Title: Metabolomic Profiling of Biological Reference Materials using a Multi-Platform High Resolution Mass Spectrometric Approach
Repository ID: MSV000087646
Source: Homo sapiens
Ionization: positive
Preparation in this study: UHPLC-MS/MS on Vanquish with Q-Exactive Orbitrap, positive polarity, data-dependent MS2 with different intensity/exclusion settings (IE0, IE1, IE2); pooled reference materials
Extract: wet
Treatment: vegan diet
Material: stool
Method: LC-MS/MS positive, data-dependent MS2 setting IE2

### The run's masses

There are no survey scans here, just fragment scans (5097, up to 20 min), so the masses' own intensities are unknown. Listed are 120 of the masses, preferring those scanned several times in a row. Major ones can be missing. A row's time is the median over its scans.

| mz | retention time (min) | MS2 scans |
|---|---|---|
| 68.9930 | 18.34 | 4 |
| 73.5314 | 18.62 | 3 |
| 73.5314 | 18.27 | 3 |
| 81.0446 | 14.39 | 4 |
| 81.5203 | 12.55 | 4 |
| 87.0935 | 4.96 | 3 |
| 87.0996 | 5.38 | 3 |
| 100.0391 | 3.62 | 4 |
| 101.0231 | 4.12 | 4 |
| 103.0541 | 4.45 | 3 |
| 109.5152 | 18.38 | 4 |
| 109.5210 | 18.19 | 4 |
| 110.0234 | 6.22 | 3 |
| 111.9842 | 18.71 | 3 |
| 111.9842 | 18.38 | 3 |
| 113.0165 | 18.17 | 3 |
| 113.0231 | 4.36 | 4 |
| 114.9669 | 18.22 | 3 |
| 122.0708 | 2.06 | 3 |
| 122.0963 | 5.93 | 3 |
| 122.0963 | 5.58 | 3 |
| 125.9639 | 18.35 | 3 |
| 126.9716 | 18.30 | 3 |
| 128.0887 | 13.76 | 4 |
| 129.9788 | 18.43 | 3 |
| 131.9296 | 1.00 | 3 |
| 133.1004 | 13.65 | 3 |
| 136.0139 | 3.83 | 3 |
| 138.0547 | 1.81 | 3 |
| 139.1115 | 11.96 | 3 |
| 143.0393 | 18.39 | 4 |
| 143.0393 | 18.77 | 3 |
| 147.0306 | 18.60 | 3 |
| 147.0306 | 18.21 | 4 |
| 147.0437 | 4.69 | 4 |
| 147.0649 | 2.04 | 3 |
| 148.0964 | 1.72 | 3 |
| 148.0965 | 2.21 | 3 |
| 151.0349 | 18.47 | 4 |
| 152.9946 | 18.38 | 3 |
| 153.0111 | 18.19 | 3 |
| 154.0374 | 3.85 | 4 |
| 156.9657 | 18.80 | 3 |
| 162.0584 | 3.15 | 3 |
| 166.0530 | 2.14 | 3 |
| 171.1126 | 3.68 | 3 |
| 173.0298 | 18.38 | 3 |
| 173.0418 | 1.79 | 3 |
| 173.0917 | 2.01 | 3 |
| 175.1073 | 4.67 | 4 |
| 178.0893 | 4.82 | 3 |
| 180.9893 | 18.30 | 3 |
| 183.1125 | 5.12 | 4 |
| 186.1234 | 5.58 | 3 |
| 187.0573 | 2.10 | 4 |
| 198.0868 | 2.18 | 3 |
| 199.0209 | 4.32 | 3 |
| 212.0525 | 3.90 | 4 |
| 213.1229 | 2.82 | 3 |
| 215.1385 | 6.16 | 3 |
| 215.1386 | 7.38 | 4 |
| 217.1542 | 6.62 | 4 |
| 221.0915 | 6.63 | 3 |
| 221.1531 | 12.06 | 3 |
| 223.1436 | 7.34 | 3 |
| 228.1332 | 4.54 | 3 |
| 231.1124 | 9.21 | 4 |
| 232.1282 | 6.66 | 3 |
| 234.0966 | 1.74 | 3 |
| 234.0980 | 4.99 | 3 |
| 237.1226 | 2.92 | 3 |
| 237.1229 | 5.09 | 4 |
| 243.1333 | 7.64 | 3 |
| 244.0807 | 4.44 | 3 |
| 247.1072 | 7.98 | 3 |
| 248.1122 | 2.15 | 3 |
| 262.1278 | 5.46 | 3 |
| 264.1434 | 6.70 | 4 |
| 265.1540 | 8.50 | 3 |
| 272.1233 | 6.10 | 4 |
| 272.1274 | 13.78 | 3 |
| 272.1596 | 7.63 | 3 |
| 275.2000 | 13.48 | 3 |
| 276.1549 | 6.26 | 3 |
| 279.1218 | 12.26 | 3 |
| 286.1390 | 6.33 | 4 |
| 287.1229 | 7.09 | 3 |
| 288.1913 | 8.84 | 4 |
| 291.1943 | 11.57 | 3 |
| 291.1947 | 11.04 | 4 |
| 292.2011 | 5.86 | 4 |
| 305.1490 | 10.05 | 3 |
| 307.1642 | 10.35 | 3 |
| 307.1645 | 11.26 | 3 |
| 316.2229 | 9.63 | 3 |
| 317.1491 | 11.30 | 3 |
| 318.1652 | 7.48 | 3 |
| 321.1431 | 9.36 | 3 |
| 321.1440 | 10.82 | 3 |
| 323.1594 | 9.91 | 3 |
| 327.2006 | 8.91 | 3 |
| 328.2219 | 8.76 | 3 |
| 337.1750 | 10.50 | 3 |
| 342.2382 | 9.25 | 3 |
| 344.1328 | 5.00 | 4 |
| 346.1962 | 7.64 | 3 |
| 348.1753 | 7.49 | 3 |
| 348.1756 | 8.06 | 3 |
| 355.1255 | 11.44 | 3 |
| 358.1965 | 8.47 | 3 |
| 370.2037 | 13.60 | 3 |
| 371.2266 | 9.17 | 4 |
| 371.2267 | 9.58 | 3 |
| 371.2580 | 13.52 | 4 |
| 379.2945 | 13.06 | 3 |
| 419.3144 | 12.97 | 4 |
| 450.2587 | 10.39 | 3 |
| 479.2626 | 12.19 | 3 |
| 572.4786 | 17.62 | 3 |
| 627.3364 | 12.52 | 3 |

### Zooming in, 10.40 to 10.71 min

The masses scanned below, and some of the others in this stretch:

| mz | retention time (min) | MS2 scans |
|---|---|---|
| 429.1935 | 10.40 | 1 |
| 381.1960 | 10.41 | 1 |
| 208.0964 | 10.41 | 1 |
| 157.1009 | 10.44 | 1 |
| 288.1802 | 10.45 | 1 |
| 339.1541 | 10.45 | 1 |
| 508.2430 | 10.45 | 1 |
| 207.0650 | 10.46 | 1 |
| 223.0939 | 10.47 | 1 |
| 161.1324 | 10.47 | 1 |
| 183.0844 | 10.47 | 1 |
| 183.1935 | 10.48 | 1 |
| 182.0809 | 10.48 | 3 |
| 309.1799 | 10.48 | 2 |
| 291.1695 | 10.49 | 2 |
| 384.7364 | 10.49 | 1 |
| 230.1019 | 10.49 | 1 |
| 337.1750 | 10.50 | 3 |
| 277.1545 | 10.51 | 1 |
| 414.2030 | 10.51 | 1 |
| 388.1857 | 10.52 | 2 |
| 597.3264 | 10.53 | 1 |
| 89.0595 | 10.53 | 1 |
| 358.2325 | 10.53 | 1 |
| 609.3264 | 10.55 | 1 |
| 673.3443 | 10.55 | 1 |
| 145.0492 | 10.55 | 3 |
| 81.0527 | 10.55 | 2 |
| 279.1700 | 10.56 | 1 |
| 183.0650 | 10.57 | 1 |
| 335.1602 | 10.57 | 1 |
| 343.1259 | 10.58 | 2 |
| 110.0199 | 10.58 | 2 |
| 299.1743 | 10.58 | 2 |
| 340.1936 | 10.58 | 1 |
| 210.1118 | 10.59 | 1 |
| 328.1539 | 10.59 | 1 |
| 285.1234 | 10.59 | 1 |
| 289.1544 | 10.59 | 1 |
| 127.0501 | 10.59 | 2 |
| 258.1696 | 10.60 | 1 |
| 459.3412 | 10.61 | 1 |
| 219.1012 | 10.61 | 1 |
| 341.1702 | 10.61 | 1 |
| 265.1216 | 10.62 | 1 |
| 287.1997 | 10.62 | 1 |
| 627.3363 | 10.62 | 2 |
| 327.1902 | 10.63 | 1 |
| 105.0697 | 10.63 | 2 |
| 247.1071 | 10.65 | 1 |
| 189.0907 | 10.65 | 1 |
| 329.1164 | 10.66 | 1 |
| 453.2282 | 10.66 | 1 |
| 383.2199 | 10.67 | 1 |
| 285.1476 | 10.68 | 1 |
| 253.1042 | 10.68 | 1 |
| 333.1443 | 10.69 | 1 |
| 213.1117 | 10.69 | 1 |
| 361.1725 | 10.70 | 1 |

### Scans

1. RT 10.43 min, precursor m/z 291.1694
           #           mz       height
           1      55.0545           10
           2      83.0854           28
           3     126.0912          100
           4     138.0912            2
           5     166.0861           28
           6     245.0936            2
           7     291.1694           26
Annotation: Tentative composition C16H23N2O3+.
Peak assignments:
- 55.0545 C4H7+
- 83.0854 C6H11+
- 126.0912 C7H12NO+
- 166.0861 C9H12NO2+
- 291.1694 C16H23N2O3+ (precursor)

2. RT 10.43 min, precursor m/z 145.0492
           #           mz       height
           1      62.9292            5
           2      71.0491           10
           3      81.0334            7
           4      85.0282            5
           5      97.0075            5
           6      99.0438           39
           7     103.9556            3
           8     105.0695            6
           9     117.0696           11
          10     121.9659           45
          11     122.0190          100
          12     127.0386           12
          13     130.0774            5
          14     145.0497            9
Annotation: The ion is C6H9O4+. Some main peaks are unassigned, so the spectrum may be mixed.

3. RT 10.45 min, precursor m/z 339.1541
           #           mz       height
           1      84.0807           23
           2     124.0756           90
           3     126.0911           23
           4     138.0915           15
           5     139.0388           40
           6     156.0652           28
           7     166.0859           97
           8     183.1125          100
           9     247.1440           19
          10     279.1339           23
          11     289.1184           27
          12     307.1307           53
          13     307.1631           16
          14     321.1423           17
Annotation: Likely formula C16H22N2O6 ([M+H]+, ion C16H23N2O6+).
Peak assignments:
- 84.0807 C5H10N+
- 124.0756 C7H10NO+
- 126.0911 C7H12NO+
- 138.0915 C8H12NO+
- 139.0388 C7H7O3+
- 156.0652 C7H10NO3+
- 166.0859 C9H12NO2+
- 183.1125 C9H15N2O2+
- 247.1440 C14H19N2O2+
- 279.1339 C14H19N2O4+
- 289.1184 C15H17N2O4+

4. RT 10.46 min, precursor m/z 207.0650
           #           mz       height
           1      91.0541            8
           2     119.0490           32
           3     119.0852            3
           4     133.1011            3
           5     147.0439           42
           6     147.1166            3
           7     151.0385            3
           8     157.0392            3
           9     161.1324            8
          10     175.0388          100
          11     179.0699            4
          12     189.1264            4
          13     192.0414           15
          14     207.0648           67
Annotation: Level 2: Sinapic acid | C11H12O5 | [M+H-H2O]+ | c1(O)c(OC)cc(C=CC(=O)O)cc1OC.
Peak assignments:
- 91.0541 C7H7+ benzyl/tropylium
- 119.0490 C8H7O+
- 147.0439 C9H7O2+ coumaroyl acylium
- 175.0388 C10H7O3+
- 179.0699 C10H11O3+
- 192.0414 C10H8O4+•
- 207.0648 C11H11O4+ (precursor)

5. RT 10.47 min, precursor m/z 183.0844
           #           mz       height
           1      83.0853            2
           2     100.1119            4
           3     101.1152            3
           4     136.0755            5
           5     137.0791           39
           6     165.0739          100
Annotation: The ion is C9H12NO3+. The selected precursor is its M+1 isotope peak.

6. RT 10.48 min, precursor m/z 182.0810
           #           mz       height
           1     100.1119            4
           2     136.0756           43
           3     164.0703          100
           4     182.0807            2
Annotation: Likely formula C9H11NO3 ([M+H]+, ion C9H12NO3+).
Possible structures for C9H11NO3 [M+H]+ (probability):
- Tyrosine, NC(Cc1ccc(O)cc1)C(=O)O (0.13)
- none of these (0.87)
Peak assignments:
- 136.0756 C8H10NO+
- 164.0703 C9H10NO2+
- 182.0807 C9H12NO3+ (precursor)

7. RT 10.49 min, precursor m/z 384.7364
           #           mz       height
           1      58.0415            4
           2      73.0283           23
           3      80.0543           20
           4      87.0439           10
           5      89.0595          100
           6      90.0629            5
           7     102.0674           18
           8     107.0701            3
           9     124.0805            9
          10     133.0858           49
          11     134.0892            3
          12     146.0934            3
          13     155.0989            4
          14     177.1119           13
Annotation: By mass alone: 133.0858 C6H13O3+, 89.0595 C4H9O2+, 87.0439 C4H7O2+, 73.0283 C3H5O2+. Often a marker: 133.0858 (polyethylene glycol unit), 89.0595 (polyethylene glycol unit); isomers are possible. No confident formula. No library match.

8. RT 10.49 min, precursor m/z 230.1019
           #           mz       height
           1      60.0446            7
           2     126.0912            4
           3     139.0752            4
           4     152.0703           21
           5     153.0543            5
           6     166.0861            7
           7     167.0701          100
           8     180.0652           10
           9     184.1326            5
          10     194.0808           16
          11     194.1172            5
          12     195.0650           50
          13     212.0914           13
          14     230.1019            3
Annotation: The ion is C10H16NO5+.
Peak assignments:
- 60.0446 C2H6NO+
- 126.0912 C7H12NO+
- 139.0752 C8H11O2+
- 152.0703 C8H10NO2+
- 153.0543 C8H9O3+
- 166.0861 C9H12NO2+
- 167.0701 C9H11O3+
- 180.0652 C9H10NO3+
- 194.0808 C10H12NO3+
- 195.0650 C10H11O4+
- 212.0914 C10H14NO4+
- 230.1019 C10H16NO5+ (precursor)

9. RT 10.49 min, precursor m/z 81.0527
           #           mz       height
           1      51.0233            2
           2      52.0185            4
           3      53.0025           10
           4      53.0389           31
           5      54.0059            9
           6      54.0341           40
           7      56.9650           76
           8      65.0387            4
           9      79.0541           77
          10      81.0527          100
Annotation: No confident formula. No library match.

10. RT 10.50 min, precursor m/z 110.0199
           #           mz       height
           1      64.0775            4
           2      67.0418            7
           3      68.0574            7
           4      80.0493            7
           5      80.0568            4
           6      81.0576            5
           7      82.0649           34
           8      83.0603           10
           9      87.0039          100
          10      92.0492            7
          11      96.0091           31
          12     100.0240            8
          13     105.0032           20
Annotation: Reads as inorganic or metal-containing ion. This scan alone may not settle the call.

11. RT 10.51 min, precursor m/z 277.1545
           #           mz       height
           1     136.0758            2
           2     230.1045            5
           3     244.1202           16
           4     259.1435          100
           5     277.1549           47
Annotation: Likely formula C15H20N2O3 ([M+H]+, ion C15H21N2O3+).
Peak assignments:
- 244.1202 C14H16N2O2+•
- 259.1435 C15H19N2O2+
- 277.1549 C15H21N2O3+ (precursor)

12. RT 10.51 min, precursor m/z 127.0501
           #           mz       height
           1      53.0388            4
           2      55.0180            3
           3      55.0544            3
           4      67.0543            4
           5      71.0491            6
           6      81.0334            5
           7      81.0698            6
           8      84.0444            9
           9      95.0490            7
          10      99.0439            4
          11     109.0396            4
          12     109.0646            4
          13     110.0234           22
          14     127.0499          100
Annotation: Likely Thymine, Cc1cnc(O)nc1O (C5H6N2O2, [M+H]+).
Possible structures for C5H6N2O2 [M+H]+ (probability):
- Thymine, Cc1cnc(O)nc1O (0.85)
- none of these (0.15)
Peak assignments:
- 53.0388 C4H5+
- 55.0180 C3H3O+
- 55.0544 C4H7+
- 71.0491 C4H7O+
- 84.0444 C4H6NO+
- 109.0396 C5H5N2O+
- 110.0234 C5H4NO2+
- 127.0499 C5H7N2O2+ (precursor)

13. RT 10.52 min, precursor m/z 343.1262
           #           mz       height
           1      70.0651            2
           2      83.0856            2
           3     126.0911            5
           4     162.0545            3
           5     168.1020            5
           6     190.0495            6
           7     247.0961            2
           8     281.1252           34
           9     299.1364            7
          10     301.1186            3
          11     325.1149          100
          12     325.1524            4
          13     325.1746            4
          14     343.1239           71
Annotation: Tentative composition C16H20N2NaO5+. This ion alone may not settle the call.
Peak assignments:
- 126.0911 C7H12NO+
- 168.1020 C9H14NO2+
- 190.0495 C10H8NO3+
- 281.1252 C15H18N2NaO2+
- 299.1364 C15H20N2NaO3+
- 325.1149 C16H18N2NaO4+
- 343.1239 C16H20N2NaO5+ (precursor)

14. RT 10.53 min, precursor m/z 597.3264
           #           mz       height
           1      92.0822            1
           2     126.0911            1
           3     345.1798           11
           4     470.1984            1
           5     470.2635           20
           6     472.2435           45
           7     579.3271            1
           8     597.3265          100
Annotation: Tentative formulas, best first: C32H45N4O7+ 0.10. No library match.

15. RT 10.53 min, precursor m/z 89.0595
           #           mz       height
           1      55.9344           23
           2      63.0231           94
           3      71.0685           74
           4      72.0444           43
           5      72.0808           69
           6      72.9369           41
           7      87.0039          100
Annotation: No confident formula. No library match.

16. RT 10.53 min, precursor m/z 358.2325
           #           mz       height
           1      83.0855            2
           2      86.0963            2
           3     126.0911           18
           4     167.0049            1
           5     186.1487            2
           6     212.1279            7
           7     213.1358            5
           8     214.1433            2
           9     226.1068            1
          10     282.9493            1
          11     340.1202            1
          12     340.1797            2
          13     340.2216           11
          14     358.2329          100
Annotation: Tentative composition C17H32N3O5+.
Peak assignments:
- 83.0855 C6H11+
- 86.0963 C5H12N+
- 126.0911 C7H12NO+
- 186.1487 C10H20NO2+
- 212.1279 C11H18NO3+
- 214.1433 C11H20NO3+
- 226.1068 C11H16NO4+
- 340.2216 C17H30N3O4+
- 358.2329 C17H32N3O5+ (precursor)

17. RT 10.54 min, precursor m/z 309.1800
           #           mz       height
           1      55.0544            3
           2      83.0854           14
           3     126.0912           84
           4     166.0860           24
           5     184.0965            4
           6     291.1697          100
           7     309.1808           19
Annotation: Tentative composition C16H25N2O4+. This ion alone may not settle the call.
Peak assignments:
- 83.0854 C6H11+
- 126.0912 C7H12NO+
- 166.0860 C9H12NO2+
- 291.1697 C16H23N2O3+
- 309.1808 C16H25N2O4+ (precursor)

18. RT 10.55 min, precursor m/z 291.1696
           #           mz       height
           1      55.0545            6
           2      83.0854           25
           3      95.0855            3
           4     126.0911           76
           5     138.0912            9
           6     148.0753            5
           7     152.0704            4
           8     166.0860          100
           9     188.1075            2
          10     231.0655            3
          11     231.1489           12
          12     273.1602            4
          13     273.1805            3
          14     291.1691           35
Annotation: Tentative composition C16H23N2O3+.
Peak assignments:
- 55.0545 C4H7+
- 83.0854 C6H11+
- 126.0911 C7H12NO+
- 138.0912 C8H12NO+
- 148.0753 C9H10NO+
- 166.0860 C9H12NO2+
- 231.1489 C14H19N2O+
- 273.1602 C16H21N2O2+
- 291.1691 C16H23N2O3+ (precursor)

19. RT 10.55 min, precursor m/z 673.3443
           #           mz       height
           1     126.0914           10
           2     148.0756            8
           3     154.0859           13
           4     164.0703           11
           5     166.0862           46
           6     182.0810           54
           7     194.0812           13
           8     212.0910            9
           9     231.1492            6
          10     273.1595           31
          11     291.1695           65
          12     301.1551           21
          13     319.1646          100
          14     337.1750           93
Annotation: Possibly a dimer of the ion at 337.1750. By mass alone: 166.0862 C9H12NO2+, 154.0859 C8H12NO2+, 126.0914 C7H12NO+. No confident formula. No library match.

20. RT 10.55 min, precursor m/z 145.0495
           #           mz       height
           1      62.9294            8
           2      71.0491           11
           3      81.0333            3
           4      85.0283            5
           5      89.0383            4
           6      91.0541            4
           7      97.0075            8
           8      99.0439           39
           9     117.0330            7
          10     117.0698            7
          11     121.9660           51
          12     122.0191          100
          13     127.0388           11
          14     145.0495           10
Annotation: The ion is C6H9O4+. Some main peaks are unassigned, so the spectrum may be mixed.

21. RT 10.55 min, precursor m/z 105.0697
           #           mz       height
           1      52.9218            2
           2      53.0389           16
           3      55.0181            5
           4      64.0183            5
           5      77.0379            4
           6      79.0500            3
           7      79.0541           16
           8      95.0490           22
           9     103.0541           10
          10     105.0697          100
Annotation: The ion is C8H9+.

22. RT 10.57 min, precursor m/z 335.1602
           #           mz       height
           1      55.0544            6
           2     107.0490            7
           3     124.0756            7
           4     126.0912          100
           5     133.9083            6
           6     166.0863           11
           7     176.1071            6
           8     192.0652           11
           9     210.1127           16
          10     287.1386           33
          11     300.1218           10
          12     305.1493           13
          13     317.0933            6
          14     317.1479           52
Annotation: Tentative composition C17H23N2O5+. This scan alone may not settle the call.
Peak assignments:
- 55.0544 C4H7+
- 107.0490 C7H7O+
- 124.0756 C7H10NO+
- 126.0912 C7H12NO+
- 166.0863 C9H12NO2+
- 176.1071 C11H14NO+
- 192.0652 C10H10NO3+
- 210.1127 C11H16NO3+
- 287.1386 C16H19N2O3+
- 300.1218 C17H18NO4+
- 305.1493 C16H21N2O4+
- 317.1479 C17H21N2O4+

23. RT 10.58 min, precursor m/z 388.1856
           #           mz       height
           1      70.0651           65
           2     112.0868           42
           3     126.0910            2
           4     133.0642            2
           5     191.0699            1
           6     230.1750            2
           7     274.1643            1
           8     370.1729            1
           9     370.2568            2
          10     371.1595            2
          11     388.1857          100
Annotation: C20H26N3O5+ fits the precursor's mass; [M+H]+ of C20H25N3O5. Structure not assigned.
Peak assignments:
- 70.0651 C4H8N+
- 112.0868 C5H10N3+
- 388.1857 C20H26N3O5+ (precursor)

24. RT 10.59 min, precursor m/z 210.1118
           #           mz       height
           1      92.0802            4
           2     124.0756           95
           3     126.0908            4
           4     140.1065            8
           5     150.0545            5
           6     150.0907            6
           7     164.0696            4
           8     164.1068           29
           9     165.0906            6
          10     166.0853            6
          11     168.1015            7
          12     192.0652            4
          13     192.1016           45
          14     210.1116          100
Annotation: The ion is C11H16NO3+.
Peak assignments:
- 124.0756 C7H10NO+
- 126.0908 C7H12NO+
- 140.1065 C8H14NO+
- 150.0545 C8H8NO2+
- 150.0907 C9H12NO+
- 164.0696 C9H10NO2+
- 164.1068 C10H14NO+
- 165.0906 C10H13O2+
- 166.0853 C9H12NO2+
- 168.1015 C9H14NO2+
- 192.1016 C11H14NO2+
- 210.1116 C11H16NO3+ (precursor)

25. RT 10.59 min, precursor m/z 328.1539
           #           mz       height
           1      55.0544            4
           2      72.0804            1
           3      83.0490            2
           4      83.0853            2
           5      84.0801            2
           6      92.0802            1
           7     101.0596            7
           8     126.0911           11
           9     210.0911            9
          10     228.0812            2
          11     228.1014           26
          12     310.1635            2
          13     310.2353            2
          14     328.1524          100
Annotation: Likely formula C19H21NO4 ([M+H]+, ion C19H22NO4+).
Peak assignments:
- 55.0544 C4H7+
- 72.0804 C4H10N+
- 83.0490 C5H7O+
- 83.0853 C6H11+
- 84.0801 C5H10N+
- 101.0596 C5H9O2+
- 126.0911 C7H12NO+
- 210.0911 C14H12NO+
- 228.0812 C17H10N+
- 228.1014 C14H14NO2+
- 328.1524 C19H22NO4+ (precursor)

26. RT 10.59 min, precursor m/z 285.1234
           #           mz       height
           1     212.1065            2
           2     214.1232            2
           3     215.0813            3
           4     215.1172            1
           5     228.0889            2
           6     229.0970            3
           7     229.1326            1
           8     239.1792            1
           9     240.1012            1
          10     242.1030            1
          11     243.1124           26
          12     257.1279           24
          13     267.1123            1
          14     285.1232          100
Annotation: The ion is C16H17N2O3+.
Peak assignments:
- 212.1065 C14H14NO+
- 214.1232 C14H16NO+
- 215.0813 C12H11N2O2+
- 215.1172 C13H15N2O+
- 229.0970 C13H13N2O2+
- 229.1326 C14H17N2O+
- 240.1012 C15H14NO2+
- 243.1124 C14H15N2O2+
- 257.1279 C15H17N2O2+
- 267.1123 C16H15N2O2+
- 285.1232 C16H17N2O3+ (precursor)

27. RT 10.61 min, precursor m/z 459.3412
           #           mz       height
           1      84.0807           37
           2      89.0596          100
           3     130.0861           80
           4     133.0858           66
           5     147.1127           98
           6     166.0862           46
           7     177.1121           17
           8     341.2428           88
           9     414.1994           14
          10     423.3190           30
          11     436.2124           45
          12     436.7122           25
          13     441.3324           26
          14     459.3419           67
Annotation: Tentative composition C24H47N2O6+.
Peak assignments:
- 84.0807 C5H10N+
- 130.0861 C6H12NO2+
- 147.1127 C6H15N2O2+
- 166.0862 C9H12NO2+
- 341.2428 C18H33N2O4+
- 441.3324 C24H45N2O5+
- 459.3419 C24H47N2O6+ (precursor)

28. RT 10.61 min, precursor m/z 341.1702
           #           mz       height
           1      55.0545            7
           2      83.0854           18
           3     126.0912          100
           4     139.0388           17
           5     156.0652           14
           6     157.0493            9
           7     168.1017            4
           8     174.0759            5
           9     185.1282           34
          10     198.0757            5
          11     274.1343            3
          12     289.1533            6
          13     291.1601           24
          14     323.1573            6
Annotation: Tentative composition C16H25N2O6+.
Peak assignments:
- 55.0545 C4H7+
- 83.0854 C6H11+
- 126.0912 C7H12NO+
- 139.0388 C7H7O3+
- 156.0652 C7H10NO3+
- 157.0493 C7H9O4+
- 174.0759 C7H12NO4+
- 185.1282 C9H17N2O2+
- 198.0757 C9H12NO4+

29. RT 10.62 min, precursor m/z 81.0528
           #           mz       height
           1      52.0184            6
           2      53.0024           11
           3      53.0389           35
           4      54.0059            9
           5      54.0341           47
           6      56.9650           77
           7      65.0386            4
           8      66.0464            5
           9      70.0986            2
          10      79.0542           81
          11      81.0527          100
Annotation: No confident formula. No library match.

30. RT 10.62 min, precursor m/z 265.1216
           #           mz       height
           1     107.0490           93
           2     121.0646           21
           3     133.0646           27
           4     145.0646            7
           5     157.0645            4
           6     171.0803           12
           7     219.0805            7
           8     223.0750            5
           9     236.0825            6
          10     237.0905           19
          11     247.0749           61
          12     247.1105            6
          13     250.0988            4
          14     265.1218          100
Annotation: The ion is C18H17O2+.
Possible structures (probability):
- 5,6,11,12-tetrahydrochrysene-2,8-diol, Oc1ccc2c(c1)CCC1=C2CCc2cc(O)ccc21 as [M+H]+ (0.06)
- 3'-methyl-2,2'-spirobi[1,3-dihydroindene]-1',5,5'-triol, CC1c2cc(O)ccc2C(O)C12Cc1ccc(O)cc1C2 as [M+H-H2O]+ (0.04)
- none of these (0.90)
Peak assignments:
- 107.0490 C7H7O+
- 121.0646 C8H9O+
- 133.0646 C9H9O+
- 145.0646 C10H9O+
- 157.0645 C11H9O+
- 171.0803 C12H11O+
- 219.0805 C16H11O+
- 223.0750 C15H11O2+
- 237.0905 C16H13O2+
- 247.1105 C18H15O+
- 265.1218 C18H17O2+ (precursor)

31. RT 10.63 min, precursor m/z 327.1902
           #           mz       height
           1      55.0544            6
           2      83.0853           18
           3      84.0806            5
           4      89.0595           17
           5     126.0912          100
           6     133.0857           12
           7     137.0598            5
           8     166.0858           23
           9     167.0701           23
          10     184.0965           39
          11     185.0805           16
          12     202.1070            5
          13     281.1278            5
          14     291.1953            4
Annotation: The ion is C16H27N2O5+.
Peak assignments:
- 55.0544 C4H7+
- 83.0853 C6H11+
- 84.0806 C5H10N+
- 89.0595 C4H9O2+
- 126.0912 C7H12NO+
- 133.0857 C6H13O3+
- 137.0598 C8H9O2+
- 166.0858 C9H12NO2+
- 167.0701 C9H11O3+
- 184.0965 C9H14NO3+
- 185.0805 C9H13O4+
- 202.1070 C9H16NO4+

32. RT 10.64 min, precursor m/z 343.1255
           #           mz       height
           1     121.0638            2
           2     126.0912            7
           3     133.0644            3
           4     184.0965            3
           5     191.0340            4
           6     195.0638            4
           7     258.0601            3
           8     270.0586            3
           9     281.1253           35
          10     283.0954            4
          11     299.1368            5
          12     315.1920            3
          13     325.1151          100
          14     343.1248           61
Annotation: The ion is C16H20N2NaO5+. This ion alone may not settle the call.
Peak assignments:
- 126.0912 C7H12NO+
- 281.1253 C15H18N2NaO2+
- 299.1368 C15H20N2NaO3+
- 325.1151 C16H18N2NaO4+
- 343.1248 C16H20N2NaO5+ (precursor)

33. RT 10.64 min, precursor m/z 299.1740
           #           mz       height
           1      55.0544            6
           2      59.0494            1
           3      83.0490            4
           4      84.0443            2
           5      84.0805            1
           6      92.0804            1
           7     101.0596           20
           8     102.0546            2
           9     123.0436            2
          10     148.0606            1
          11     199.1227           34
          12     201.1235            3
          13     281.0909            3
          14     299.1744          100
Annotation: By mass alone: 123.0436 C7H7O2+, 102.0546 C4H8NO2+, 101.0596 C5H9O2+, 83.0490 C5H7O+, 55.0544 C4H7+. Tentative formulas, best first: C18H23N2O2+ 0.14. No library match.

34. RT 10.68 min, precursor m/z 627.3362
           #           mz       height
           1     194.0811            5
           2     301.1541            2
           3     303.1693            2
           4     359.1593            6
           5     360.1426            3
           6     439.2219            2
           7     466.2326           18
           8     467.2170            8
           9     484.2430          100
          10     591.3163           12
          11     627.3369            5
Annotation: Likely formula C33H46N4O8 ([M+H]+, ion C33H47N4O8+).
Peak assignments:
- 194.0811 C10H12NO3+
- 359.1593 C19H23N2O5+
- 466.2326 C26H32N3O5+
- 467.2170 C26H31N2O6+
- 484.2430 C26H34N3O6+
- 591.3163 C33H43N4O6+
- 627.3369 C33H47N4O8+ (precursor)

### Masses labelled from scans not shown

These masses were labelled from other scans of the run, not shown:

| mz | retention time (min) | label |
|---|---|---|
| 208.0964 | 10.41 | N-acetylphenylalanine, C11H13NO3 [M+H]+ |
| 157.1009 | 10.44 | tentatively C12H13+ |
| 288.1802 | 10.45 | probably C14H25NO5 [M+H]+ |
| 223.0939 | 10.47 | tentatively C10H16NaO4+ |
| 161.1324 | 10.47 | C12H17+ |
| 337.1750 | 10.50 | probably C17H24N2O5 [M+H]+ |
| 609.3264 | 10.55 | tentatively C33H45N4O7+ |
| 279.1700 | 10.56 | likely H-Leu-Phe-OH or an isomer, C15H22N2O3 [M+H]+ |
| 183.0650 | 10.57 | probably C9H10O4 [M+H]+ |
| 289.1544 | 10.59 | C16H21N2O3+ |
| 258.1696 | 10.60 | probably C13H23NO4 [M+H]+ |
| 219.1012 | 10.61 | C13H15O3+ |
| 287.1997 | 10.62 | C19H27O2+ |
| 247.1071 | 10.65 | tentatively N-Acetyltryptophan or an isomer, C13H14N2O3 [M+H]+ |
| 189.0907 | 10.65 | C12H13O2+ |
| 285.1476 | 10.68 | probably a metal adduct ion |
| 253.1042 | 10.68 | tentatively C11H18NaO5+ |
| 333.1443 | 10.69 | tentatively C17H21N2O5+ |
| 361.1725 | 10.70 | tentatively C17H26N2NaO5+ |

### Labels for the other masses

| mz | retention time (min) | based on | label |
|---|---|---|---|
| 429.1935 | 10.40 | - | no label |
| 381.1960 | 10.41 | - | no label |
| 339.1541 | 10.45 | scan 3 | probably C16H22N2O6 [M+H]+ |
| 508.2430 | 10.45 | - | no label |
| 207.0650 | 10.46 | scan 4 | putatively Sinapic acid, C11H12O5 [M+H-H2O]+ |
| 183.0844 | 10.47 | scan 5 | perhaps an isotope peak of C9H12NO3+ |
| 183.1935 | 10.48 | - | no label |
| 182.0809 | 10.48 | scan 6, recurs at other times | probably C9H11NO3 [M+H]+ (perhaps background, or a peak's tail) |
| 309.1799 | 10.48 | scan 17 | tentatively C16H25N2O4+ |
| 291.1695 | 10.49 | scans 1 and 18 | tentatively C16H23N2O3+ |
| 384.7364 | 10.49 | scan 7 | no label |
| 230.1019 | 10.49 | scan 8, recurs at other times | C10H16NO5+ (perhaps background, or a peak's tail) |
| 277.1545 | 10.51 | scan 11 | probably C15H20N2O3 [M+H]+ |
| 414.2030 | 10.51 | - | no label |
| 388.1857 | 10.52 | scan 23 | probably C20H25N3O5 [M+H]+ |
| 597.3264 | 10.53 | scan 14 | no label |
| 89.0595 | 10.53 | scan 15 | no label |
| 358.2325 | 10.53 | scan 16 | tentatively C17H32N3O5+ |
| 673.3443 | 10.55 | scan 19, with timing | probably [2M+H]+ of the molecule that gives 337.1750 (C17H24N2O5) |
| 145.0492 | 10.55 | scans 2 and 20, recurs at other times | probably C6H9O4+ (the spectrum may be mixed) (perhaps background, or a peak's tail) |
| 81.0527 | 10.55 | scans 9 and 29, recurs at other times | no label (perhaps background, or a peak's tail) |
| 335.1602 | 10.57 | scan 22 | tentatively C17H23N2O5+ |
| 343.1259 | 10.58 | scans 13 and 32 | tentatively C16H20N2NaO5+ |
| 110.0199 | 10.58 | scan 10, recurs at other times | probably an inorganic or metal-containing ion (perhaps background, or a peak's tail) |
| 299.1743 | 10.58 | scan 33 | no label |
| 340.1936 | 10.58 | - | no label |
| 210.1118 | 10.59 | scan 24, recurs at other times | C11H16NO3+ (perhaps background, or a peak's tail) |
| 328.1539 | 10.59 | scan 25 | probably C19H21NO4 [M+H]+ |
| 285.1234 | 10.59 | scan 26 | C16H17N2O3+ |
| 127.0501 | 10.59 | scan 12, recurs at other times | likely Thymine, C5H6N2O2 [M+H]+ (perhaps background, or a peak's tail) |
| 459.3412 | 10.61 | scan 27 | tentatively C24H47N2O6+ |
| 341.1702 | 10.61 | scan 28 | tentatively C16H25N2O6+ |
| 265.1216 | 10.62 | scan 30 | C18H17O2+ |
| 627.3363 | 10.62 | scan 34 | probably C33H46N4O8 [M+H]+ |
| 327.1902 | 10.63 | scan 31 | C16H27N2O5+ |
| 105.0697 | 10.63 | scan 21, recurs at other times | probably C8H9+ (perhaps background, or a peak's tail) |
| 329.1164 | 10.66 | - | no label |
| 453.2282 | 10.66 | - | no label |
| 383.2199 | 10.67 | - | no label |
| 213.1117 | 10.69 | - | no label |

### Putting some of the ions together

- At 10.50 min, 2 masses probably come from one molecule, C17H24N2O5: 337.1750 [M+H]+ and 673.3443 [2M+H]+.